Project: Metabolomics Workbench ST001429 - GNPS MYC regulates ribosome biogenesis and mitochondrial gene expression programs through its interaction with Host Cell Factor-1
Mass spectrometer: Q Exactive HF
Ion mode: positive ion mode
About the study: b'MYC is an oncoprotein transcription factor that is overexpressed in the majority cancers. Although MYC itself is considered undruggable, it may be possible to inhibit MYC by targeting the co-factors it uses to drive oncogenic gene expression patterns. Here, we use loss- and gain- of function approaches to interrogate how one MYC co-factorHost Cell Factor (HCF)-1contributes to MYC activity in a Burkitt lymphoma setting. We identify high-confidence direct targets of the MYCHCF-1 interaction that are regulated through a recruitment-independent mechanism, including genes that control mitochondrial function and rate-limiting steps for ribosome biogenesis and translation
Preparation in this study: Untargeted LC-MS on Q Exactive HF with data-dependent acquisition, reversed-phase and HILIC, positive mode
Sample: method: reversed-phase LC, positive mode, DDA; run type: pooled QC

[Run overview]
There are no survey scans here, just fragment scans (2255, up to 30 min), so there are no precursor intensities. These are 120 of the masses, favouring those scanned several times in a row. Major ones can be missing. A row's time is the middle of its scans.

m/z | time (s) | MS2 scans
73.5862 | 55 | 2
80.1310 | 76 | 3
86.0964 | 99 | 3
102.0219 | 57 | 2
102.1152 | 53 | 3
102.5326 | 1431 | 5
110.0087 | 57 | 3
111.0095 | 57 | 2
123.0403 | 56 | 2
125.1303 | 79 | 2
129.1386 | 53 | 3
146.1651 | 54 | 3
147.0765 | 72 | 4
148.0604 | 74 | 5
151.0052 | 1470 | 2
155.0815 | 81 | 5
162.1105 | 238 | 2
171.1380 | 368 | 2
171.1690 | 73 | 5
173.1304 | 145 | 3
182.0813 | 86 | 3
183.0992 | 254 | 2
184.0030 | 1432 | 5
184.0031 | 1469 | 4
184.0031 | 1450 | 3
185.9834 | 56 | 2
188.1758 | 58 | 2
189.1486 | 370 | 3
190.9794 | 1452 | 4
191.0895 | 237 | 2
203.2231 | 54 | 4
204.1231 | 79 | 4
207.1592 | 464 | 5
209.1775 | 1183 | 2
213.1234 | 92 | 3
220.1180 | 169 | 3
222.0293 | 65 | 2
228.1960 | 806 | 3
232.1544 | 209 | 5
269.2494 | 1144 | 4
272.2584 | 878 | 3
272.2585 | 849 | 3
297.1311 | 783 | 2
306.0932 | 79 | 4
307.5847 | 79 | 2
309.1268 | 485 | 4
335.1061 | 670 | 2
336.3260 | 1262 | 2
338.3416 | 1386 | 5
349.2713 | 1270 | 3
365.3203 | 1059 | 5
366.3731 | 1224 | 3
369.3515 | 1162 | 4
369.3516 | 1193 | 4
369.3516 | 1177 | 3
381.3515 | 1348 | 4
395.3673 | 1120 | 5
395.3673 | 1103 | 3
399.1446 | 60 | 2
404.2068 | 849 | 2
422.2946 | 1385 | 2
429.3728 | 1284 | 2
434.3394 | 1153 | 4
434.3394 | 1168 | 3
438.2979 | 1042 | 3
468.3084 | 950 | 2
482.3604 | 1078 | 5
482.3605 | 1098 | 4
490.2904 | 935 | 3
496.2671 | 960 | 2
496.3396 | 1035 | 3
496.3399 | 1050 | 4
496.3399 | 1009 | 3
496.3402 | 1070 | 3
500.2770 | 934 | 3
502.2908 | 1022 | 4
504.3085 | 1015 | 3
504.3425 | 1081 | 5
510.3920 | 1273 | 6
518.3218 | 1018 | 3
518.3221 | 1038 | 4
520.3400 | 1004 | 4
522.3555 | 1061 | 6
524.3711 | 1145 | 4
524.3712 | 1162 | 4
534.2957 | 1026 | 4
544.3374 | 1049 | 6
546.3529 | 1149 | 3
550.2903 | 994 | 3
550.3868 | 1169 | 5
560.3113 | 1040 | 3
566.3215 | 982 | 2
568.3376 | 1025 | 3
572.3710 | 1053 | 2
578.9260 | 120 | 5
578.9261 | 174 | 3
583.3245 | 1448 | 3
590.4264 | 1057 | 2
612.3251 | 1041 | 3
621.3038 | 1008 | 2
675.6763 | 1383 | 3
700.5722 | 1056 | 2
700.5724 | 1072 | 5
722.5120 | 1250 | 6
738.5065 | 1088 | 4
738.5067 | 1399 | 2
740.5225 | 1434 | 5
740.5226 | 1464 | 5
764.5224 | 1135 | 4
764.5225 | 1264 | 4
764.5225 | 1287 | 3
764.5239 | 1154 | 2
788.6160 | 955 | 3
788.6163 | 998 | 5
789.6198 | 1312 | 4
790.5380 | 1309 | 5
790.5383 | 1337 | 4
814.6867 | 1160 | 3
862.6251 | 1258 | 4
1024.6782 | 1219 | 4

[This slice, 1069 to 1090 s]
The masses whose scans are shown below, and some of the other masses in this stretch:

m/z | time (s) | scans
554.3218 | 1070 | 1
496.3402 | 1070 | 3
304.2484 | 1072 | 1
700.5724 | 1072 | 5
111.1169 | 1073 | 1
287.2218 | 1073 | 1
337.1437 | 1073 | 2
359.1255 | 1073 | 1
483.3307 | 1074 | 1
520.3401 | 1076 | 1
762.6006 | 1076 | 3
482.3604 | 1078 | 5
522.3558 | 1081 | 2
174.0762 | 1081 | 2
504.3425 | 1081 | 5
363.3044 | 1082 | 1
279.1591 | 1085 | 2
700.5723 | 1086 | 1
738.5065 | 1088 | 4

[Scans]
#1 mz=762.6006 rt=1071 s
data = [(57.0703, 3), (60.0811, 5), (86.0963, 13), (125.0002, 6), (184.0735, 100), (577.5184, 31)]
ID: Lipid: PC 34:0 (C42H84NO8P, [M+H]+).
Assigned peaks: 60.0811 C3H10N+; 86.0963 C5H12N+; 125.0002 C2H6O4P+; 184.0735 C5H15NO4P+; 577.5184 C37H69O4+

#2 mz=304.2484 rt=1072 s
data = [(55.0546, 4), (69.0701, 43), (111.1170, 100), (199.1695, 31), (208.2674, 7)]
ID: 2,2,4-Trimethyl-1,3-pentadienol diisobutyrate, CC(C)C(=O)OCC(C)(C)C(OC(=O)C(C)C)C(C)C; C16H30O4, [M+NH4]+. No standard was run. Estimated probability 0.90. Class: Carboxylic acids and derivatives.
Structure candidates for C16H30O4 [M+NH4]+, most likely first: 2,2,4-Trimethyl-1,3-pentadienol diisobutyrate, CC(C)C(=O)OCC(C)(C)C(OC(=O)C(C)C)C(C)C (0.90); other (0.10)
Assigned peaks: 69.0701 C5H9+; 111.1170 C8H15+; 199.1695 C12H23O2+

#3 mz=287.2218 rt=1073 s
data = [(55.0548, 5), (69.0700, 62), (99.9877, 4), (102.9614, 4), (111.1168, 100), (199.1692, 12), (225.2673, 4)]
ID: Appears at about the same time as scan 2, and together they fit one molecule, C16H30O4, as [M+NH4]+ there and [M+H]+ here. 2,2,4-Trimethyl-1,3-pentadienol diisobutyrate, CC(C)C(=O)OCC(C)(C)C(OC(=O)C(C)C)C(C)C; C16H30O4, [M+H]+. No standard was run. Estimated probability 0.92. Class: Carboxylic acids and derivatives.
Structure candidates for C16H30O4 [M+H]+, most likely first: 2,2,4-Trimethyl-1,3-pentadienol diisobutyrate, CC(C)C(=O)OCC(C)(C)C(OC(=O)C(C)C)C(C)C (0.92); other (0.08)
Assigned peaks: 55.0548 C4H7+; 69.0700 C5H9+; 111.1168 C8H15+; 199.1692 C12H23O2+ (C4H8O2 lost)

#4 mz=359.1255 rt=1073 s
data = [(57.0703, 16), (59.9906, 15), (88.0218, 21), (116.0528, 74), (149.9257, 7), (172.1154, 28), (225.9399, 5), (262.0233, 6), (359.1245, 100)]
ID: Low-mass fragments fit 57.0703 C4H9+. Ranked ion formulas (unconfirmed): C19H23N2OS2+, score 0.21.

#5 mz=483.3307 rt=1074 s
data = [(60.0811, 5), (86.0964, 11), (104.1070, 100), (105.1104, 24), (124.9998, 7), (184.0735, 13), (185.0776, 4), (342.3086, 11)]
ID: Low-mass fragments fit 104.1070 C5H14NO+, 86.0964 C5H12N+, 60.0811 C3H10N+. Commonly read as 104.1070 (choline), though other structures fit.

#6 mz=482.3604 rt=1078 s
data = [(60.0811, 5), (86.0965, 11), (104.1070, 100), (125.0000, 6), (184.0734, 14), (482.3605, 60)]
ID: C24H52NO6P, seen as [M+H]+: LPC O-16:0. Branching and the place of the chain on the backbone are not determined. Class: ether lysophosphatidylcholine.
Assigned peaks: 60.0811 C3H10N+; 86.0965 C5H12N+; 104.1070 C5H14NO+; 125.0000 C2H6O4P+; 184.0734 C5H15NO4P+; 482.3605 C24H53NO6P+ precursor

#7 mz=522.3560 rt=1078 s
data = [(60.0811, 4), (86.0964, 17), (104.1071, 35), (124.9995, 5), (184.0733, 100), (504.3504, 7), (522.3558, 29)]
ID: lysophosphatidylcholine; LPC 18:1; C26H52NO7P; [M+H]+.
Assigned peaks: 86.0964 C5H12N+; 104.1071 C5H14NO+; 124.9995 C2H6O4P+; 184.0733 C5H15NO4P+; 522.3558 C26H53NO7P+ precursor

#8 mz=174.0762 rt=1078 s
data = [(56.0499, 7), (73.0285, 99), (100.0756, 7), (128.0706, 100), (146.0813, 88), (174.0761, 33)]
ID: Composition C7H12NO4+; not identified further. Estimated probability 0.98.
Assigned peaks: 56.0499 C3H6N+; 73.0285 C3H5O2+; 100.0756 C5H10NO+ (C2H2O3 lost); 128.0706 C6H10NO2+ (CH2O2 lost); 146.0813 C6H12NO3+ (CO lost); 174.0761 C7H12NO4+ precursor

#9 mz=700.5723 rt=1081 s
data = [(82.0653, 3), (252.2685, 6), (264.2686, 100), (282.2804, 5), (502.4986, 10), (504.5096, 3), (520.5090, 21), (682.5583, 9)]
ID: hexosylceramide; HexCer 18:1;O2/16:0; C40H77NO8; [M+H]+.
Assigned peaks: 252.2685 C17H34N+; 264.2686 C18H34N+; 502.4986 C34H64NO+; 520.5090 C34H66NO2+

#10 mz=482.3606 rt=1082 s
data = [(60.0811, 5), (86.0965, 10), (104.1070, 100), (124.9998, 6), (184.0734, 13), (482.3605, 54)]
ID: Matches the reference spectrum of LPC O-16:0: C24H52NO6P, ion [M+H]+. Compound class: ether lysophosphatidylcholine.
Assigned peaks: 60.0811 C3H10N+; 86.0965 C5H12N+; 104.1070 C5H14NO+; 124.9998 C2H6O4P+; 184.0734 C5H15NO4P+; 482.3605 C24H53NO6P+ precursor

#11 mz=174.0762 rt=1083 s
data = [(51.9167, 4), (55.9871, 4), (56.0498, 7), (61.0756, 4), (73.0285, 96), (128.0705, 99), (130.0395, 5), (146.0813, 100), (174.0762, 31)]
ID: Composition C7H12NO4+; not identified further. Estimated probability 0.98.
Assigned peaks: 56.0498 C3H6N+; 73.0285 C3H5O2+; 128.0705 C6H10NO2+ (CH2O2 lost); 146.0813 C6H12NO3+ (CO lost); 174.0762 C7H12NO4+ precursor

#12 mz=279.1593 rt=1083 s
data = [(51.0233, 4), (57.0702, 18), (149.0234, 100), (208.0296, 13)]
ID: C16H23O4+; most likely C16H22O4 as [M+H]+. No structure assigned. Estimated probability 0.93. Class: Benzene and substituted derivatives.
Assigned peaks: 51.0233 C4H3+; 57.0702 C4H9+; 149.0234 C8H5O3+

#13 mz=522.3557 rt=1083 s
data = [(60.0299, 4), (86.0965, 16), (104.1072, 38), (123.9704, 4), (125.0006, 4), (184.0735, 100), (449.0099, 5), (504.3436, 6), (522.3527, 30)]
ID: Fragments are those of a lysophosphatidylcholine. Mass fits LPC 18:1, C26H52NO7P, as [M+H]+.
Assigned peaks: 86.0965 C5H12N+; 104.1072 C5H14NO+; 125.0006 C2H6O4P+; 184.0735 C5H15NO4P+; 522.3527 C26H53NO7P+ precursor

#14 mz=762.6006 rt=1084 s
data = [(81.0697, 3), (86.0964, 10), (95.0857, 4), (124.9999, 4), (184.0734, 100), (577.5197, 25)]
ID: Lipid: PC 34:0 (C42H84NO8P, [M+H]+). Only the total of carbons and double bonds is known.
Assigned peaks: 86.0964 C5H12N+; 95.0857 C7H11+; 124.9999 C2H6O4P+; 184.0734 C5H15NO4P+; 577.5197 C37H69O4+

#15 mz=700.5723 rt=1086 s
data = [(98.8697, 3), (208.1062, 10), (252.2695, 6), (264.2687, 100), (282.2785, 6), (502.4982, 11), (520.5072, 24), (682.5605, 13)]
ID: Fragments are those of a hexosylceramide. Mass fits HexCer 18:1;O2/16:0, C40H77NO8, as [M+H]+.
Assigned peaks: 252.2695 C17H34N+; 264.2687 C18H34N+; 282.2785 C18H36NO+; 502.4982 C34H64NO+; 682.5605 C40H76NO7+ (H2O lost)

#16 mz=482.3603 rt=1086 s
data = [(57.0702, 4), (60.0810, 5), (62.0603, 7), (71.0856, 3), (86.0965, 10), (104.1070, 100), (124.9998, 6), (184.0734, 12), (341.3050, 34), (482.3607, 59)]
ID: C24H52NO6P, [M+H]+: LPC O-16:0 or an isomer (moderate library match). Class: ether lysophosphatidylcholine.
Assigned peaks: 57.0702 C4H9+; 60.0810 C3H10N+; 71.0856 C5H11+; 86.0965 C5H12N+; 104.1070 C5H14NO+; 124.9998 C2H6O4P+; 184.0734 C5H15NO4P+; 482.3607 C24H53NO6P+ precursor

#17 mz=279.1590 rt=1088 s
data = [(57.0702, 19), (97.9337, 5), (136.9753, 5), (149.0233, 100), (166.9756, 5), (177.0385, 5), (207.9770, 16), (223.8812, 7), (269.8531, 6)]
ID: C16H23O4+; most likely C16H22O4 as [M+H]+. No structure assigned. Estimated probability 0.97. Class: Benzene and substituted derivatives.
Assigned peaks: 57.0702 C4H9+; 149.0233 C8H5O3+

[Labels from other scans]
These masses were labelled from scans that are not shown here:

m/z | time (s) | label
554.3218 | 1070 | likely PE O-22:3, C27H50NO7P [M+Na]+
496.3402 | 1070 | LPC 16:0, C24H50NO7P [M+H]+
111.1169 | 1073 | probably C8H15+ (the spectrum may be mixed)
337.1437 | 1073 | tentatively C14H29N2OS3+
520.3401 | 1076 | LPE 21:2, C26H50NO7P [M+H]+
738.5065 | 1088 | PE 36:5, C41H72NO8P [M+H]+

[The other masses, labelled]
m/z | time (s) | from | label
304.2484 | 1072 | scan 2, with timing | probably [M+NH4]+ of the molecule that gives 287.2218 (C16H30O4), usually a lab contaminant
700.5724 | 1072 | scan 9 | HexCer 18:1;O2/16:0, C40H77NO8 [M+H]+
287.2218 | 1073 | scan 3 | 2,2,4-Trimethyl-1,3-pentadienol diisobutyrate, C16H30O4 [M+H]+, usually a lab contaminant
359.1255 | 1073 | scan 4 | unlabelled
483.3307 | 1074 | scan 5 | unlabelled
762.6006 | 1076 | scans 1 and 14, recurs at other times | PC 34:0, C42H84NO8P [M+H]+ (perhaps background, or a peak's tail)
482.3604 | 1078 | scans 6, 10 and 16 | putatively LPC O-16:0, C24H52NO6P [M+H]+
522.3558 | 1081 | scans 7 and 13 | LPC 18:1, C26H52NO7P [M+H]+
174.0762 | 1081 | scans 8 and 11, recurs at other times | C7H12NO4+ (perhaps background, or a peak's tail)
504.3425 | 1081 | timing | probably [M+Na]+ of the molecule that gives 482.3604 (putatively LPC O-16:0)
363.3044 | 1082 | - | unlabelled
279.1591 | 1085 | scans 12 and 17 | probably C16H22O4 [M+H]+
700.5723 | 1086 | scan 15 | HexCer 18:1;O2/16:0, C40H77NO8 [M+H]+

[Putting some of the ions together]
- At 1073 s, 2 masses probably come from one molecule, 2,2,4-Trimethyl-1,3-pentadienol diisobutyrate (C16H30O4), usually a lab contaminant: 287.2218 [M+H]+ and 304.2484 [M+NH4]+.
- At 1078 s, 2 masses probably come from one molecule, putatively LPC O-16:0 (C24H52NO6P): 482.3604 [M+H]+ and 504.3425 [M+Na]+.